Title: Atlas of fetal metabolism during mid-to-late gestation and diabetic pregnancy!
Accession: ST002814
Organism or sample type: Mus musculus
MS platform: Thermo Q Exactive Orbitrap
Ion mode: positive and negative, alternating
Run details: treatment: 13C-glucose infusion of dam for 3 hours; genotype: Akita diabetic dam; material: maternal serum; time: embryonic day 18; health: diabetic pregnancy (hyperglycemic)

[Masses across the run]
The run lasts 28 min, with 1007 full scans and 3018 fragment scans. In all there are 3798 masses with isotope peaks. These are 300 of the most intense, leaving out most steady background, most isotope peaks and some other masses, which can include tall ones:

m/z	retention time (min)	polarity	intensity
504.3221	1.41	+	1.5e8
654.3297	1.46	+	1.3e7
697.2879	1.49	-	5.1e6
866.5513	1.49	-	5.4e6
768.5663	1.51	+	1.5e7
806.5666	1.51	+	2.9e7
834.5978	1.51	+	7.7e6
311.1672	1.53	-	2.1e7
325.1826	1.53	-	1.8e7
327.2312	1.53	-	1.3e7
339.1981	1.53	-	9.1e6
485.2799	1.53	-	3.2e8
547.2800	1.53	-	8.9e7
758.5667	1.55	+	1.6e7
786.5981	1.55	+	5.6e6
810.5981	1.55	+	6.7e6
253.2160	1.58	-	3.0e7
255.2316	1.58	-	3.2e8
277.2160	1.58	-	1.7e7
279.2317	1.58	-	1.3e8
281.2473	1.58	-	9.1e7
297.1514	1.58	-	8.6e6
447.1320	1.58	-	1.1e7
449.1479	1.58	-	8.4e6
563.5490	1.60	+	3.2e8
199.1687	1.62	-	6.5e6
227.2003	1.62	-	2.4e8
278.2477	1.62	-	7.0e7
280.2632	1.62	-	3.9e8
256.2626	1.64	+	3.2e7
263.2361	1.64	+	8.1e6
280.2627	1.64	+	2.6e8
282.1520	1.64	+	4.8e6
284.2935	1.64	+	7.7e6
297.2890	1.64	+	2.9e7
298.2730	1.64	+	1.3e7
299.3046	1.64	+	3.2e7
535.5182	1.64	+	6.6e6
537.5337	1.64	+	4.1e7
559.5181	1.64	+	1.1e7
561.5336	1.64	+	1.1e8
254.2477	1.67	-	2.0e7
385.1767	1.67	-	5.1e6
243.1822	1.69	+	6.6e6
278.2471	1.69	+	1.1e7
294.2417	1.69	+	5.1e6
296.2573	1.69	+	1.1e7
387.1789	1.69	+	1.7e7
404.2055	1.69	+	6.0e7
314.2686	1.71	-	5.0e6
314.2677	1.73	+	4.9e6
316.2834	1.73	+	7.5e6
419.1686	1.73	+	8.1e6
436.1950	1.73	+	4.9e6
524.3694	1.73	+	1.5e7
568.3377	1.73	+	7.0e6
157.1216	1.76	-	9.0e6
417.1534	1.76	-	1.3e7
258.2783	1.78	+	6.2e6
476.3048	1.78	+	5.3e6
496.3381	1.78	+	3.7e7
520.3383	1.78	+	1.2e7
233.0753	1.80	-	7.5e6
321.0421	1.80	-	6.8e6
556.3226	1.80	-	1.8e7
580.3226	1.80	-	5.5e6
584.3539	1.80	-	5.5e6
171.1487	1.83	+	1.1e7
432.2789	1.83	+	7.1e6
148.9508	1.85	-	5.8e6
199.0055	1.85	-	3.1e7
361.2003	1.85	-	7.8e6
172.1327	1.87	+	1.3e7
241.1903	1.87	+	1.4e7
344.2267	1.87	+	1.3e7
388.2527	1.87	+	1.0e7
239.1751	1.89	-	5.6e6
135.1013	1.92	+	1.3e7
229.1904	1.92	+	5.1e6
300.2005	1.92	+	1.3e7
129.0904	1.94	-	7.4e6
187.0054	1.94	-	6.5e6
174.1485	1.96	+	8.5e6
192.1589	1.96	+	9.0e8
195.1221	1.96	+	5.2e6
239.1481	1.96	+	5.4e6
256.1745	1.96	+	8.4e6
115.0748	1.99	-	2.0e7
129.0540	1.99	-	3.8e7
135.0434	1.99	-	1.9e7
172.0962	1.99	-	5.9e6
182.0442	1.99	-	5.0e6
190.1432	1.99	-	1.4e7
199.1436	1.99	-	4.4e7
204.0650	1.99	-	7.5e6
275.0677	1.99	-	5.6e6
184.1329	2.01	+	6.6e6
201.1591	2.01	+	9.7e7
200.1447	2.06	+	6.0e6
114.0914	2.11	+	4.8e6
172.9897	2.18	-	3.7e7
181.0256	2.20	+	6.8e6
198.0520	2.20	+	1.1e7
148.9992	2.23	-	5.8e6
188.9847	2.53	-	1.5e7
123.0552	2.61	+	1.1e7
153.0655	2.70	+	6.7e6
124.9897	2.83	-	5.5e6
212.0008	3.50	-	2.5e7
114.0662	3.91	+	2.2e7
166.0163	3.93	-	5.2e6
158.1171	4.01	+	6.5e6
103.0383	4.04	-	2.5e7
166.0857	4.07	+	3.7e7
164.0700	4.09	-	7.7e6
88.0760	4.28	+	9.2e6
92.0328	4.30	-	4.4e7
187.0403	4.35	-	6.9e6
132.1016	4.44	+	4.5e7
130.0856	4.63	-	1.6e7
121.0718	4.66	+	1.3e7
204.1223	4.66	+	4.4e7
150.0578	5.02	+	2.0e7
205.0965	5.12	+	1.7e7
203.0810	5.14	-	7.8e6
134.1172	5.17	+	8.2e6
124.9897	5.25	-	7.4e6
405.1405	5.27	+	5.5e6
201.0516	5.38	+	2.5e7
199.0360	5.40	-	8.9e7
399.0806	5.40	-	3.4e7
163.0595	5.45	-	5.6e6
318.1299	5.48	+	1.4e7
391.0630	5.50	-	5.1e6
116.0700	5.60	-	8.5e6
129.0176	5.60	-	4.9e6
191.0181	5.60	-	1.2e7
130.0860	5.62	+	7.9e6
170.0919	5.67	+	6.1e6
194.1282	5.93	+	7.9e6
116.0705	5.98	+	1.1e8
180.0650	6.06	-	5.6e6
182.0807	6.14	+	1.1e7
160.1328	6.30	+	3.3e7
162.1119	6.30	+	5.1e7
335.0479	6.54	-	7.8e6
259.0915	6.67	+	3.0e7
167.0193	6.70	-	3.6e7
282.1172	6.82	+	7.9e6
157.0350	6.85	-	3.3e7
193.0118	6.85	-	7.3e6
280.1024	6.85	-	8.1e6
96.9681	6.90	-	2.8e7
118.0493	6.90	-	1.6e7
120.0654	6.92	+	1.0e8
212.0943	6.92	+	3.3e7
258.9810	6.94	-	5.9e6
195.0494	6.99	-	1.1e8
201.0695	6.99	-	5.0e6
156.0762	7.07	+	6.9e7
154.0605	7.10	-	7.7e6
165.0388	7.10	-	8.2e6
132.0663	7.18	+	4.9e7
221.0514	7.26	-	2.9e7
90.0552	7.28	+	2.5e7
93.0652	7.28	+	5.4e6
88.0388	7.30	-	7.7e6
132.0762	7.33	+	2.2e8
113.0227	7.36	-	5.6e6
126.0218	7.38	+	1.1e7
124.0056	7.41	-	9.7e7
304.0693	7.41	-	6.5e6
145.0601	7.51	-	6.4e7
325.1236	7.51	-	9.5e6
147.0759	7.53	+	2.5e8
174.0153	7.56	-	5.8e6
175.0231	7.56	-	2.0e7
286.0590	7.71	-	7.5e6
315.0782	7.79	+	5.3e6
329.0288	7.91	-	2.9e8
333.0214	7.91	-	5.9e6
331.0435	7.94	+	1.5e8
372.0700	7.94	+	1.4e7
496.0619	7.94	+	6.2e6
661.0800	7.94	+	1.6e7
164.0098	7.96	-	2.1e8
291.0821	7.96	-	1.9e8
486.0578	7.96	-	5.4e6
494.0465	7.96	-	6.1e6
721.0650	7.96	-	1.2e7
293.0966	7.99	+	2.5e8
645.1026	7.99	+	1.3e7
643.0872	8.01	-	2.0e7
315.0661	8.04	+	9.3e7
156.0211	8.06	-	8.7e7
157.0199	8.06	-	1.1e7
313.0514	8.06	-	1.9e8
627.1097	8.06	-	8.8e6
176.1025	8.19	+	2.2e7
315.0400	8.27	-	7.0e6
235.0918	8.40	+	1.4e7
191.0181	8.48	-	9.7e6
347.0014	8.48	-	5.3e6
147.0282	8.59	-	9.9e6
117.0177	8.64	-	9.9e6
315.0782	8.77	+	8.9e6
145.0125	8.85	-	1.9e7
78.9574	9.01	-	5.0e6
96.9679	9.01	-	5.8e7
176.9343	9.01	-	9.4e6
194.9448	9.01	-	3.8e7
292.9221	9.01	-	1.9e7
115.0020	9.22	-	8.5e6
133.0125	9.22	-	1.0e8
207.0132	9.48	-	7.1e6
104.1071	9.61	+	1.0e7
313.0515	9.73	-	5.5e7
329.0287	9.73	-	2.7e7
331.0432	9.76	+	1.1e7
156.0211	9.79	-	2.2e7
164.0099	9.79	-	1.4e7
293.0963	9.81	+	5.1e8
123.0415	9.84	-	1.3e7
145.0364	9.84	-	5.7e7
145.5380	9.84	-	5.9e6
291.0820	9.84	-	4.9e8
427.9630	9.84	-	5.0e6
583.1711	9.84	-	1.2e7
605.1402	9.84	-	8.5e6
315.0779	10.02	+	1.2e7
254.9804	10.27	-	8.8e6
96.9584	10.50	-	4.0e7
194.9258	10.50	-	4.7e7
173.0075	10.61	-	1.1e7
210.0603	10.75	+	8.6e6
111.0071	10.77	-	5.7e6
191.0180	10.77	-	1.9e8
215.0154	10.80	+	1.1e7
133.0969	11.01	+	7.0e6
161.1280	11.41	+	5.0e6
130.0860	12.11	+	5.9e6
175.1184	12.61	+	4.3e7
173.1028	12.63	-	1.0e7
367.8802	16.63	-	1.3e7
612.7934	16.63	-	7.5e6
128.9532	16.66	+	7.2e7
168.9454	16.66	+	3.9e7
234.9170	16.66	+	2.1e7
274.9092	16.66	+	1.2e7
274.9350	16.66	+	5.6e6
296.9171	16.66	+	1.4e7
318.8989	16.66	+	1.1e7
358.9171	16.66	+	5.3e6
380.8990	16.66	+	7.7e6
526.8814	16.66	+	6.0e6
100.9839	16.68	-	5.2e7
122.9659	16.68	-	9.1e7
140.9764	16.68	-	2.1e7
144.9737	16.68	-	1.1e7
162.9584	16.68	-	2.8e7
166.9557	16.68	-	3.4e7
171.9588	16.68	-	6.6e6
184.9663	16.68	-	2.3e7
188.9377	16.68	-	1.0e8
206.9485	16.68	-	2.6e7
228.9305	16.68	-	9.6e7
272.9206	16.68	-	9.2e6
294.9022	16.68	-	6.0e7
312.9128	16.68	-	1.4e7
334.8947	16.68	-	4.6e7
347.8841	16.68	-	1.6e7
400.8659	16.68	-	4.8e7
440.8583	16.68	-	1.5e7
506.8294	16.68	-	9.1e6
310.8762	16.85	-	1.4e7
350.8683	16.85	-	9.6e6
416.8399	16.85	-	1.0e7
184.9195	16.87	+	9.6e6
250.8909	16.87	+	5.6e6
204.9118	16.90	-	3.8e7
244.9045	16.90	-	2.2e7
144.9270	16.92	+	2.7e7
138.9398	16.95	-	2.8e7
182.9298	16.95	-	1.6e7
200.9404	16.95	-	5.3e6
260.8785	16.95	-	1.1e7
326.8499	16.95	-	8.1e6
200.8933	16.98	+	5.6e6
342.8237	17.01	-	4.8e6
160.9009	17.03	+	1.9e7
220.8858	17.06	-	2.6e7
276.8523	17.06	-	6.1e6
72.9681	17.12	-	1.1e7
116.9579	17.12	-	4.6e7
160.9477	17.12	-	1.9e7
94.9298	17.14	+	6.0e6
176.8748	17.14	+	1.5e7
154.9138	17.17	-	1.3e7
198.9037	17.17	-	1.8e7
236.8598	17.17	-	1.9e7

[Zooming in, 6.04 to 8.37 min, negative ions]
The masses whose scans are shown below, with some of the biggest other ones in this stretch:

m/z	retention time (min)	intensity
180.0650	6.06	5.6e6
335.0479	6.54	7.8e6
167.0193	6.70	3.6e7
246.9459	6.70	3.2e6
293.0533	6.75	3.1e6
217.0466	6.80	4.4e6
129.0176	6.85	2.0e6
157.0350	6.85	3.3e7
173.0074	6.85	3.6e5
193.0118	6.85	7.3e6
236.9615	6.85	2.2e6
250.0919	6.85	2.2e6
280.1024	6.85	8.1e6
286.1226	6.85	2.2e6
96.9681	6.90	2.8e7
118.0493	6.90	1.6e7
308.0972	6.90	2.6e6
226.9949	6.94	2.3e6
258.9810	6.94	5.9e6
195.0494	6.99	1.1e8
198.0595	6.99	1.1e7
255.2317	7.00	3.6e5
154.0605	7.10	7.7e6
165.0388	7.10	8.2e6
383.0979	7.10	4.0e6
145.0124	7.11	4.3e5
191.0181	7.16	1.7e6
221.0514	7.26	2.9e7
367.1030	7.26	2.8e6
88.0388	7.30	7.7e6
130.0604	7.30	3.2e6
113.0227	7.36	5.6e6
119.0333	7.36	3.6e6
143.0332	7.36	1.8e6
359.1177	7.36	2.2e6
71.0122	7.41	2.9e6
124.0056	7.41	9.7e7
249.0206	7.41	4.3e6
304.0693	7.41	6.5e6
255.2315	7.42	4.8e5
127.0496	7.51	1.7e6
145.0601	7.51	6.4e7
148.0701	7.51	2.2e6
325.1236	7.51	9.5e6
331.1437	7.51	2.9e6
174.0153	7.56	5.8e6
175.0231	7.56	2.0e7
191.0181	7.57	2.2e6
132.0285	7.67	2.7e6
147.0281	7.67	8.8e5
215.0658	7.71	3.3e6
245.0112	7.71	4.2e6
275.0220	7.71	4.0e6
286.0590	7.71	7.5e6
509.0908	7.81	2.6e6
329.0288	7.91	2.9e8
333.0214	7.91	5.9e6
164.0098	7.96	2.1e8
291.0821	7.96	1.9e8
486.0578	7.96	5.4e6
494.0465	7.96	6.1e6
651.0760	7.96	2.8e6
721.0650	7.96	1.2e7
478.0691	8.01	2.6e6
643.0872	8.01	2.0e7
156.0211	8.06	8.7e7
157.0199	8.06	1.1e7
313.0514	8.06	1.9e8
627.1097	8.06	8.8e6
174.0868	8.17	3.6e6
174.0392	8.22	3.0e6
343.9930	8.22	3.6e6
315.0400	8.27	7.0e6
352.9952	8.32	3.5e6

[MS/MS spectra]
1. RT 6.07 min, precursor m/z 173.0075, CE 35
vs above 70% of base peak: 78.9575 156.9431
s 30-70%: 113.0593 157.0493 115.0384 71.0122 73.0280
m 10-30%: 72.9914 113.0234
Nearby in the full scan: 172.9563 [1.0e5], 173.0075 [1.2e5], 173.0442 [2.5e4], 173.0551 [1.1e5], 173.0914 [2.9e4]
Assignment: Ion formula C6H5O6-; adduct and structure open. A better scan would help confirm this. Some main peaks are unassigned, so the spectrum may be mixed. The spectrum may be mixed.

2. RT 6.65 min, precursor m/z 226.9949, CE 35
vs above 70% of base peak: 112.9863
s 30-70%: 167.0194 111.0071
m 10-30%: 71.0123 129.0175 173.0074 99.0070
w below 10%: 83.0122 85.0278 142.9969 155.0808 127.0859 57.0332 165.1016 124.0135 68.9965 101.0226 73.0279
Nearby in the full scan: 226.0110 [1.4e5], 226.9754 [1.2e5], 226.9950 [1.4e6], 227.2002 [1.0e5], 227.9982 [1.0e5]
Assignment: C6H8ClO7-; most likely C6H9ClO7 as [M-H]-. No structure assigned. A better scan would help confirm this.
Annotated peaks:
173.0074 = C6H5O6-
167.0194 = C4H7O7- (C2HCl lost)
112.9863 = C4HO4-
111.0071 = C5H3O3-
83.0122 = C4H3O2-
71.0123 = C3H3O2-
57.0332 = C3H5O-
Possible structures (probability):
0.06 O=C1OC(C(O)CO)C2(O)OC12O as [M+Cl]-
0.05 5-[(1S)-1,2-dihydroxyethyl]-4-hydroperoxyoxolane-2,3-dione, O=C1OC(C(O)CO)C(OO)C1=O as [M+Cl]-
0.05 5-[(1S)-1,2-dihydroxyethyl]-3,3-dihydroxyoxolane-2,4-dione, O=C1OC(C(O)CO)C(=O)C1(O)O as [M+Cl]-
0.03 O=C(O)C(O)C(O)C(Cl)C(O)C(=O)O as [M-H]- (in silico)
0.81 none of these

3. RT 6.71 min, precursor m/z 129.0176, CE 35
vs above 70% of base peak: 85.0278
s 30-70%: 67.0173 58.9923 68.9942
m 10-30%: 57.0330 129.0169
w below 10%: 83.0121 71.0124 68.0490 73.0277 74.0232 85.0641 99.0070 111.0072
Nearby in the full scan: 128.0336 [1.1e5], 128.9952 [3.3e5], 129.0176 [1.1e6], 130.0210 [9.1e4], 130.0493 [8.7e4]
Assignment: Ion formula C5H5O4-; adduct and structure open. A better scan would help confirm this.
Annotated peaks:
85.0278 = C4H5O2- (CO2 lost)
67.0173 = C4H3O- (CH2O3 lost)
57.0330 = C3H5O- (C2O3 lost)

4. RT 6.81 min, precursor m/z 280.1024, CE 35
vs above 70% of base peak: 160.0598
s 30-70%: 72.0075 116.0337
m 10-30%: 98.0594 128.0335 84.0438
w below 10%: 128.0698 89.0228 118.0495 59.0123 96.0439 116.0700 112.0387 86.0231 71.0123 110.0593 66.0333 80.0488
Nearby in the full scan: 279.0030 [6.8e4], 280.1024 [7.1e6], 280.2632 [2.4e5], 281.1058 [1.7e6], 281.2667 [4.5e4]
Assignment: C10H18NO8-; most likely C10H19NO8 as [M-H]-. No structure assigned.
Annotated peaks:
160.0598 = C6H10NO4-
118.0495 = C4H8NO3-
116.0337 = C4H6NO3-
112.0387 = C5H6NO2-
96.0439 = C5H6NO-
89.0228 = C3H5O3-
86.0231 = C3H4NO2-
84.0438 = C4H6NO-
72.0075 = C2H2NO2-
71.0123 = C3H3O2-
66.0333 = C4H4N-
59.0123 = C2H3O2-
Possible structures for C10H19NO8 [M-H]- (probability):
0.15 CC(O)C(NC(C=O)C(O)C(O)C(O)CO)C(=O)O (in silico)
0.85 none of these

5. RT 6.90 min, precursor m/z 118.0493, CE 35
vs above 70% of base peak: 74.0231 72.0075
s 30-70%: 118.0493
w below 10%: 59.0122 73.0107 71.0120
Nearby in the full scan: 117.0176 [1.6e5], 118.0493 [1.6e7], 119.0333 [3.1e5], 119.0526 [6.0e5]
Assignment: [M-H]- of C4H9NO3, probably threonine, CC(O)C(N)C(=O)O. Likely class: Carboxylic acids and derivatives. A better scan would help confirm this.
Annotated peaks:
74.0231 = C2H4NO2- glycinate
72.0075 = C2H2NO2- (C2H6O lost)
Possible structures for C4H9NO3 [M-H]- (probability):
0.86 threonine, CC(O)C(N)C(=O)O
0.14 none of these

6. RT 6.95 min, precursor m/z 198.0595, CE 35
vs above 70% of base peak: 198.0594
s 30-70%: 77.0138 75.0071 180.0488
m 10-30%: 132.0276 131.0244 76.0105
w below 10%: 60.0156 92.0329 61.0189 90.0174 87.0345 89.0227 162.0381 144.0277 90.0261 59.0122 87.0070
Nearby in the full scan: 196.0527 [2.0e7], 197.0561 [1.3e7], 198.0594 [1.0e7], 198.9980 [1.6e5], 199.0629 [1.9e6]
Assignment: Neutral losses: H2O to 180.0488. Low-mass fragments fit 89.0227 C3H5O3-, 75.0071 C2H3O3-, 59.0122 C2H3O2-.

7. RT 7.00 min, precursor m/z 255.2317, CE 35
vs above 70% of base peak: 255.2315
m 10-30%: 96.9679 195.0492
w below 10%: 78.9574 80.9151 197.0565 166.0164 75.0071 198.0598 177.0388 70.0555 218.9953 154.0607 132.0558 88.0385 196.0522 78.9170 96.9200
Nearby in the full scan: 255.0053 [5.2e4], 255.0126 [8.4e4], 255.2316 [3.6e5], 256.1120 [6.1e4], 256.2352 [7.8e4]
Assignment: Ion formula C16H31O2-; adduct and structure open.

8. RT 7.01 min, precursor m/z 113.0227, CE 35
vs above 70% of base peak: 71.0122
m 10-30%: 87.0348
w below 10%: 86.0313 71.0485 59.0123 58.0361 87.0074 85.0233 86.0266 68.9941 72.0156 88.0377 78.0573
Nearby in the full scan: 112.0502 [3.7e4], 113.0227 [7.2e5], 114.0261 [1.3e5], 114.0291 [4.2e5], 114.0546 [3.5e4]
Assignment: Neutral losses: C2H2O to 71.0122. Low-mass fragments fit 71.0122 C3H3O2-.

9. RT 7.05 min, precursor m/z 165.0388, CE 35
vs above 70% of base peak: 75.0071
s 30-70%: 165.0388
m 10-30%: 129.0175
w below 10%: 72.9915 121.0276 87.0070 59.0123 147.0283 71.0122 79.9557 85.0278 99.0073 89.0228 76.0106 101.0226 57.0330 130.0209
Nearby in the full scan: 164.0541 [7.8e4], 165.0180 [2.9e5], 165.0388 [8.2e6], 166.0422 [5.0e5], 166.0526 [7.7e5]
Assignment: Ion formula C5H9O6-; adduct and structure open.
Annotated peaks:
165.0388 = C5H9O6- (precursor)
147.0283 = C5H7O5- (H2O lost)
75.0071 = C2H3O3- (C3H6O3 lost)
72.9915 = C2HO3- (C3H8O3 lost)
59.0123 = C2H3O2-

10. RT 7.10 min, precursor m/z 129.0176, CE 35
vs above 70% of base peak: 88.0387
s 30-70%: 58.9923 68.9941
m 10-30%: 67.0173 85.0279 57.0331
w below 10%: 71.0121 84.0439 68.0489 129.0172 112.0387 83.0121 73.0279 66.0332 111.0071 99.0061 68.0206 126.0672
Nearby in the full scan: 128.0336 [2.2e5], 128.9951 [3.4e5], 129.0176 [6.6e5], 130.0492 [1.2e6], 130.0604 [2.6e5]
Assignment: Best ion formula, uncertain: C5H5O4-. A better scan would help confirm this. Some main peaks are unassigned, so the spectrum may be mixed.

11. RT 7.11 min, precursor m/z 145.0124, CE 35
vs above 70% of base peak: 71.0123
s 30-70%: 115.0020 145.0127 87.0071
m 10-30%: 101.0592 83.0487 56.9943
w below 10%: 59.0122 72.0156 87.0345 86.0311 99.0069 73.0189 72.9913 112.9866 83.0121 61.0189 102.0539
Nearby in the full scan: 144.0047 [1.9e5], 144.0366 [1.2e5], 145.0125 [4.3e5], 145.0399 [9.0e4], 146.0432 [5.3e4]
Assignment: Best ion formula, uncertain: C5H5O5-. This ion alone may not settle the call.
Annotated peaks:
145.0127 = C5H5O5- (precursor)
115.0020 = C4H3O4- (CH2O lost)
112.9866 = C4HO4- (CH4O lost)
87.0071 = C3H3O3- (C2H2O2 lost)
71.0123 = C3H3O2- (C2H2O3 lost)
59.0122 = C2H3O2- (C3H2O3 lost)

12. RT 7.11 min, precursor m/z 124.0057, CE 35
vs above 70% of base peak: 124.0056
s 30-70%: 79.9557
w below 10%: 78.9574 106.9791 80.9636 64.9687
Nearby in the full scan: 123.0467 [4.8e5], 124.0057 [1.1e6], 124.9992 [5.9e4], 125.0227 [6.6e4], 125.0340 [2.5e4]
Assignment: Likely inorganic or metal-containing ion.

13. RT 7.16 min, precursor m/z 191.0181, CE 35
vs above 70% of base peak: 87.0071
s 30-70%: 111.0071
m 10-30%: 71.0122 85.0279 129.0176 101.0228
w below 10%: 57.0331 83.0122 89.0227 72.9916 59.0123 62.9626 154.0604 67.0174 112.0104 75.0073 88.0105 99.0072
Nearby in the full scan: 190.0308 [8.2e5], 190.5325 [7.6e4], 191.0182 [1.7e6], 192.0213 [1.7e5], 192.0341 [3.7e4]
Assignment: Ion formula C6H7O7-; adduct and structure open.
Annotated peaks:
111.0071 = C5H3O3- (CH4O4 lost)
101.0228 = C4H5O3- (C2H2O4 lost)
87.0071 = C3H3O3-
85.0279 = C4H5O2-
83.0122 = C4H3O2-
72.9916 = C2HO3-
71.0122 = C3H3O2-
59.0123 = C2H3O2-
57.0331 = C3H5O-

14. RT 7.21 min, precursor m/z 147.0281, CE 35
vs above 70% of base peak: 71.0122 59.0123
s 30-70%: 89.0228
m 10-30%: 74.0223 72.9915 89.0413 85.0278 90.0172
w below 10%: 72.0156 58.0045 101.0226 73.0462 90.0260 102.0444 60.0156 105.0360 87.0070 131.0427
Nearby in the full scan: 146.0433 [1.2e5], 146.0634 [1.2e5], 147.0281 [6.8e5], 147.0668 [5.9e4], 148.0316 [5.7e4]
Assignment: Best ion formula, uncertain: C5H7O5-.
Annotated peaks:
89.0228 = C3H5O3- (C2H2O2 lost)
72.9915 = C2HO3- (C3H6O2 lost)
71.0122 = C3H3O2- (C2H4O3 lost)
59.0123 = C2H3O2- (C3H4O3 lost)

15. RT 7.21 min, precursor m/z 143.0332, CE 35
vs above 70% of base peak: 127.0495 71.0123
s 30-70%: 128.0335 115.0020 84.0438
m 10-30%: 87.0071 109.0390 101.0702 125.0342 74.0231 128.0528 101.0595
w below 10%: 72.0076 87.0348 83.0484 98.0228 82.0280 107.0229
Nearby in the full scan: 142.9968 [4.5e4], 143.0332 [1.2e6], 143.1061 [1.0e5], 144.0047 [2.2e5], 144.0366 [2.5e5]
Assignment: Possibly a dimer of the ion at 71.0123. Neutral losses: C2H4 to 115.0020. Low-mass fragments fit 74.0231 C2H4NO2-, 72.0076 C2H2NO2-, 71.0123 C3H3O2-.

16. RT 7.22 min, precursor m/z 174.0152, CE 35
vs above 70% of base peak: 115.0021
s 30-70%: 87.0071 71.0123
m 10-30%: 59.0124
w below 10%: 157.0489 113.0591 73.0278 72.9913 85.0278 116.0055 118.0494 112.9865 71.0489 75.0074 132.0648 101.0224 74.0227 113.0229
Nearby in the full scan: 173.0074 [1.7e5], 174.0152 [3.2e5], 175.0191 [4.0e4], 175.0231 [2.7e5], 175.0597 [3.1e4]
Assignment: Low-mass fragments fit 115.0021 C4H3O4-, 71.0123 C3H3O2-, 59.0124 C2H3O2-. Ranked ion formulas (unconfirmed): C4H4N3O5- 0.89. If right, neutral C4H5N3O5, [M-H]-.

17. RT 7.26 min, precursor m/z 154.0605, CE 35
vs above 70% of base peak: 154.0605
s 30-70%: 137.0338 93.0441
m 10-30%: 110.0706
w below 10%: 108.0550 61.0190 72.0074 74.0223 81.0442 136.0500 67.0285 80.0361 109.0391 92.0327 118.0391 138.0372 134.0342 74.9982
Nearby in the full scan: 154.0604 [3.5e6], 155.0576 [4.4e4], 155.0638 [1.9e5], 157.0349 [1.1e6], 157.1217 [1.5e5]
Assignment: Ion formula C6H8N3O2-; adduct and structure open. A better scan would help confirm this.

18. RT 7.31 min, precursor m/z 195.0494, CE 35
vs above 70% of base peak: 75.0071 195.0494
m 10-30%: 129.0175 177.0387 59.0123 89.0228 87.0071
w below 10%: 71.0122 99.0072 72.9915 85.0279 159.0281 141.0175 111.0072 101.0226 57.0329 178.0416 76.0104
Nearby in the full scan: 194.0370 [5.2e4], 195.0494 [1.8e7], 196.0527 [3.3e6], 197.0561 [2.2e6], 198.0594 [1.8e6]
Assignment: Formula C6H12O7, ion [M-H]-. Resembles Gluconic acid (O=C(O)C(O)C(O)C(O)C(O)CO) but not peak for peak; possibly an isomer.
Annotated peaks:
195.0494 = C6H11O7- (precursor)
177.0387 = C6H9O6- (H2O lost)
99.0072 = C4H3O3-
89.0228 = C3H5O3-
87.0071 = C3H3O3-
85.0279 = C4H5O2-
75.0071 = C2H3O3-
72.9915 = C2HO3-
71.0122 = C3H3O2-
59.0123 = C2H3O2-
57.0329 = C3H5O-

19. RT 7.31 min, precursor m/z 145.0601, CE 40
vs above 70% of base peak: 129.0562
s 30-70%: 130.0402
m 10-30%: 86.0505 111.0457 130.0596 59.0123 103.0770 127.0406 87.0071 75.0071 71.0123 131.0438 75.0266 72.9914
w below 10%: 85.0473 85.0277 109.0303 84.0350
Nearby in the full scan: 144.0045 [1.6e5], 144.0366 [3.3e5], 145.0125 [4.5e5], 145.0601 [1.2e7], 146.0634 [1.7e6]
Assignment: Ion formula C5H9N2O3-; adduct and structure open. A better scan would help confirm this. Some main peaks are unassigned, so the spectrum may be mixed.

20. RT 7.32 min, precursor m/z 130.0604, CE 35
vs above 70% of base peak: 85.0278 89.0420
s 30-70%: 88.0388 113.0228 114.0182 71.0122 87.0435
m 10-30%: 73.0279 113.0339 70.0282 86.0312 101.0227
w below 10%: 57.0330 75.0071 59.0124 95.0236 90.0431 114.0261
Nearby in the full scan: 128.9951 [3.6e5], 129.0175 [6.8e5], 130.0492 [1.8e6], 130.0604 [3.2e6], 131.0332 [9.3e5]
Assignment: C4H8N3O2-; most likely C4H9N3O2 as [M-H]-. No structure assigned. A better scan would help confirm this.
Annotated peaks:
95.0236 = C4H3N2O- (H2O + NH3 lost)
88.0388 = C3H6NO2- (CH2N2 lost)
70.0282 = C3H4NO- (CH4N2O lost)
Possible structures for C4H9N3O2 [M-H]- (probability):
0.08 2-carbamimidamidopropanoic acid, CC(NC(=N)N)C(=O)O
0.06 Creatine, CN(CC(=O)O)C(=N)N
0.86 none of these

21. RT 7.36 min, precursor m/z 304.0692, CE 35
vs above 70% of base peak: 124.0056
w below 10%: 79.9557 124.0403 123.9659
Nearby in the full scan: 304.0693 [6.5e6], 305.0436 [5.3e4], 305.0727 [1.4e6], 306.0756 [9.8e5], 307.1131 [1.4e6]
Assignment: Best ion formula, uncertain: C8H18NO9S-. This ion alone may not settle the call. Some main peaks are unassigned, so the spectrum may be mixed.

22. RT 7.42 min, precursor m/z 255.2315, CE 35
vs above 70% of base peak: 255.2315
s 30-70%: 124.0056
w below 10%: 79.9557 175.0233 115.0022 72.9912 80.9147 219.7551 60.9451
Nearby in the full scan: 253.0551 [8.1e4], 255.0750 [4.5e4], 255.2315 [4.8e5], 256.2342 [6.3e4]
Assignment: C16H31O2-; most likely C16H32O2 as [M-H]-. No structure assigned.

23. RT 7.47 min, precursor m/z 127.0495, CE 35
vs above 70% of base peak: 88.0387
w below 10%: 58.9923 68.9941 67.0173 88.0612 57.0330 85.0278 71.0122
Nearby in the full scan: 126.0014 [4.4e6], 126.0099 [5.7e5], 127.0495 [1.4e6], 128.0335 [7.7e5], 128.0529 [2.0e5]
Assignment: Ion formula C5H7N2O2-; adduct and structure open. This ion alone may not settle the call.
Annotated peaks:
88.0387 = C3H6NO2- (C2HN lost)
67.0173 = C4H3O- (CH4N2O lost)

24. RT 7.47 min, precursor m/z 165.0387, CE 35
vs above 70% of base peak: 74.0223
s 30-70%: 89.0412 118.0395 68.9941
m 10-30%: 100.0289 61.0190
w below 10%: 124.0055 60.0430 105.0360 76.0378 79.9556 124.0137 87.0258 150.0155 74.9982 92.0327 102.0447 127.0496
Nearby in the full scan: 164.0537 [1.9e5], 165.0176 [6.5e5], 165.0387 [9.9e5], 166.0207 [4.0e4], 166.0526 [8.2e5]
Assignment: Best ion formula, uncertain: C5H9O6-. This ion alone may not settle the call. Some main peaks are unassigned, so the spectrum may be mixed.

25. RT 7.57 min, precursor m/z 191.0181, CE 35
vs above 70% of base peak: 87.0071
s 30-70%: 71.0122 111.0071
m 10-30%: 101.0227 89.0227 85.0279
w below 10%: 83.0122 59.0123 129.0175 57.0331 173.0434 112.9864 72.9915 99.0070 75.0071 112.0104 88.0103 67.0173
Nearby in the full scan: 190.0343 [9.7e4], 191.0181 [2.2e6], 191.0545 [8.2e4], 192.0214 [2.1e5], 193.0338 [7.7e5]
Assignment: Ion formula C6H7O7-; adduct and structure open.
Annotated peaks:
111.0071 = C5H3O3- (CH4O4 lost)
89.0227 = C3H5O3-
87.0071 = C3H3O3-
85.0279 = C4H5O2-
71.0122 = C3H3O2-
59.0123 = C2H3O2-
57.0331 = C3H5O-

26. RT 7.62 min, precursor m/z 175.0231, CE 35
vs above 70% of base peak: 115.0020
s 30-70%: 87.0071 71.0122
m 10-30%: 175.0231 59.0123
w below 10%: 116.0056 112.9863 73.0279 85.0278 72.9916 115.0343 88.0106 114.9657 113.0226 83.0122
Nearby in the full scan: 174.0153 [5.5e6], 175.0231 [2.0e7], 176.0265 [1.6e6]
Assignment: [M-H]- of Ascorbic acid (C6H8O6); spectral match. O=C1OC(C(O)CO)C(O)=C1O Ambiguous: OCC(O)c1oc(O)c(O)c1O fits too.
Annotated peaks:
175.0231 = C6H7O6- (precursor)
115.0020 = C4H3O4- (C2H4O2 lost)
87.0071 = C3H3O3- (C3H4O3 lost)
73.0279 = C3H5O2-
72.9916 = C2HO3-
71.0122 = C3H3O2-
59.0123 = C2H3O2-

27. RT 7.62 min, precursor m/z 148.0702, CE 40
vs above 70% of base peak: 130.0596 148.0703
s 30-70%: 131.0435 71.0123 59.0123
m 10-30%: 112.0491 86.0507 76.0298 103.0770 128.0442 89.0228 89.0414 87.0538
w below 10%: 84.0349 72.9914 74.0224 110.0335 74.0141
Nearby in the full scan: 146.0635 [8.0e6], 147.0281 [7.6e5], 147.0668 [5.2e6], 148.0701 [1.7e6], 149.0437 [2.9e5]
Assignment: Neutral losses: NH3 to 131.0435, H2O to 130.0596, 2 H2O to 112.0491. Low-mass fragments fit 89.0228 C3H5O3-, 71.0123 C3H3O2-, 59.0123 C2H3O2-.

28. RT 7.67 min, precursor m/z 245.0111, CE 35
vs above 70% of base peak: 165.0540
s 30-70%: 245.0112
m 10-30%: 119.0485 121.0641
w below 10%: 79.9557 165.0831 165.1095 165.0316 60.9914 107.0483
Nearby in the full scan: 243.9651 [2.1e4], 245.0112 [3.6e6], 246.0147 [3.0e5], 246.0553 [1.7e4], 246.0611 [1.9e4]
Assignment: Best ion formula, uncertain: C9H9O6S-. The call may need more than this one scan.
Annotated peaks:
245.0112 = C9H9O6S- (precursor)
165.0540 = C9H9O3- (SO3 lost)
Possible structures for C9H10O6S [M-H]- (probability):
0.09 COc1cc(C(C)=O)ccc1OS(=O)(=O)O (in silico)
0.03 Paeonol sulfate, COc1ccc(C(C)=O)c(OS(=O)(=O)O)c1
0.88 none of these

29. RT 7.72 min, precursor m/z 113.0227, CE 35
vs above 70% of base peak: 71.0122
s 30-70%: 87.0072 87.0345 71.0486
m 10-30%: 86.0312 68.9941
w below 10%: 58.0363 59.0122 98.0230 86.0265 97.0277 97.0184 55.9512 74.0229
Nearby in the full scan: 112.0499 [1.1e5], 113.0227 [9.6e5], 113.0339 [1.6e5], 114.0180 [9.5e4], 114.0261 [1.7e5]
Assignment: Neutral losses: C2H2O to 71.0122. Low-mass fragments fit 87.0072 C3H3O3-, 71.0122 C3H3O2-, 59.0122 C2H3O2-.

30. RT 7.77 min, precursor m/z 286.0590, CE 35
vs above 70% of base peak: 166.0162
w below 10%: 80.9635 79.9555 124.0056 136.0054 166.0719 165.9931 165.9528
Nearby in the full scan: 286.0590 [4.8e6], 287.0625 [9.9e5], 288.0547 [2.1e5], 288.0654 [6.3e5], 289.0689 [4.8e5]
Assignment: C8H16NO8S-; most likely C8H17NO8S as [M-H]-. No structure assigned.
Annotated peaks:
166.0162 = C4H8NO4S-
80.9635 = HO3S-
Possible structures for C8H17NO8S [M-H]- (probability):
0.11 O=S(=O)(O)CCNC1OC(CO)C(O)C(O)C1O
0.06 O=CC(NCCS(=O)(=O)O)C(O)C(O)C(O)CO (in silico)
0.04 O=C(CNCCS(=O)(=O)O)C(O)C(O)C(O)CO
0.79 none of these

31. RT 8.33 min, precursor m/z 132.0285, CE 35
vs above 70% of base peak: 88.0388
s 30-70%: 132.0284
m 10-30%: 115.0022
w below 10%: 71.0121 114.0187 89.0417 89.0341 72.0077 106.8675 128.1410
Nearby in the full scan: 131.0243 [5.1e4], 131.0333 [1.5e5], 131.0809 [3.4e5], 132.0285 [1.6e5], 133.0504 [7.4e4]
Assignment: Ion formula C4H6NO4-; adduct and structure open.
Annotated peaks:
115.0022 = C4H3O4- (NH3 lost)
114.0187 = C4H4NO3- (H2O lost)
88.0388 = C3H6NO2- (CO2 lost)

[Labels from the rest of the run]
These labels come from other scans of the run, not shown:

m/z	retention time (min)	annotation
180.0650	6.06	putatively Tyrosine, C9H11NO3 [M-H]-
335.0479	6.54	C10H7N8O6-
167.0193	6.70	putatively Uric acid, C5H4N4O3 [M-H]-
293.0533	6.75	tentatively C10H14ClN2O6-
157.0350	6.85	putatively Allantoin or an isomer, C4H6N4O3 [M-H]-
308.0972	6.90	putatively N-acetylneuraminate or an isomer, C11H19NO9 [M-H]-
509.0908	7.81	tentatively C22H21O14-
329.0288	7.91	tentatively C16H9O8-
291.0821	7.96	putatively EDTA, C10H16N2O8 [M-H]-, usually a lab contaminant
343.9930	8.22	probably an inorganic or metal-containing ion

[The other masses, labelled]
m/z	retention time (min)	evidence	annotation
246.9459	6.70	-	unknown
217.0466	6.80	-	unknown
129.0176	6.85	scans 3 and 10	probably C5H5O4-
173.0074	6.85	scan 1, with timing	C6H5O6-, probably an in-source fragment of the molecule that gives 226.9949 (C6H9ClO7)
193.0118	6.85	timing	probably [M+Cl]- of the molecule that gives 157.0350 (putatively Allantoin or an isomer)
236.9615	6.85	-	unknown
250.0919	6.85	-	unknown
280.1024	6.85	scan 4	probably C10H19NO8 [M-H]-
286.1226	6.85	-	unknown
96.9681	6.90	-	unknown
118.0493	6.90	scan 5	likely threonine, C4H9NO3 [M-H]-
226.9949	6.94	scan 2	probably C6H9ClO7 [M-H]-
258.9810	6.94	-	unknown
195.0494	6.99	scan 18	tentatively Gluconic acid or an isomer, C6H12O7 [M-H]-
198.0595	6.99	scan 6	unknown
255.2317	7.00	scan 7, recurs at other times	probably C16H31O2- (perhaps background, or a peak's tail)
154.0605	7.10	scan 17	probably C6H8N3O2-
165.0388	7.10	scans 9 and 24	C5H9O6-
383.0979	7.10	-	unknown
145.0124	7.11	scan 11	tentatively C5H5O5-
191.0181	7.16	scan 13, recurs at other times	C6H7O7- (perhaps background, or a peak's tail)
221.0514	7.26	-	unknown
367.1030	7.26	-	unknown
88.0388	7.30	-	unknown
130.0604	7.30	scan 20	probably C4H9N3O2 [M-H]-
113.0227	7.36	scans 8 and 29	unknown
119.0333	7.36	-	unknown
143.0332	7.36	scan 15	unknown
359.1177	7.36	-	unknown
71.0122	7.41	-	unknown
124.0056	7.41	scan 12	probably an inorganic or metal-containing ion
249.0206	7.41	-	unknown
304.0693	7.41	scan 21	tentatively C8H18NO9S- (the spectrum may be mixed)
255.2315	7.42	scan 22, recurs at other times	probably C16H32O2 [M-H]- (perhaps background, or a peak's tail)
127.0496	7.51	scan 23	probably C5H7N2O2-
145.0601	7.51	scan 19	probably C5H9N2O3- (the spectrum may be mixed)
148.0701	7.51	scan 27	unknown
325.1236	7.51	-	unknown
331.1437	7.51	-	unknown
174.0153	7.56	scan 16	unknown
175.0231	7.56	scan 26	putatively Ascorbic acid or an isomer, C6H8O6 [M-H]-
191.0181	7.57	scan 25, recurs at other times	C6H7O7- (perhaps background, or a peak's tail)
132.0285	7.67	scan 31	C4H6NO4-
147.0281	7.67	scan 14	tentatively C5H7O5-
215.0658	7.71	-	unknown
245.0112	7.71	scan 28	tentatively C9H9O6S-
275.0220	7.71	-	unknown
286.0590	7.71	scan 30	probably C8H17NO8S [M-H]-
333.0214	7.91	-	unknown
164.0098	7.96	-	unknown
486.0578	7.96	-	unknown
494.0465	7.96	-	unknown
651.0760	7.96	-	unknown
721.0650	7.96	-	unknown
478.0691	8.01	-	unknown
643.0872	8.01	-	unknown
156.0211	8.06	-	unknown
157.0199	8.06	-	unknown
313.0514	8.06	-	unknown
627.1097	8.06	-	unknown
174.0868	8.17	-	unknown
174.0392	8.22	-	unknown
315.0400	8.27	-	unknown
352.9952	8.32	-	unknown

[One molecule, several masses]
- At 6.85 min, 2 masses probably come from one molecule, putatively Allantoin or an isomer (C4H6N4O3): 157.0350 [M-H]- and 193.0118 [M+Cl]-.
- At 6.94 min, 2 masses probably come from one molecule, C6H9ClO7: 226.9949 [M-H]- and 173.0074 fragment.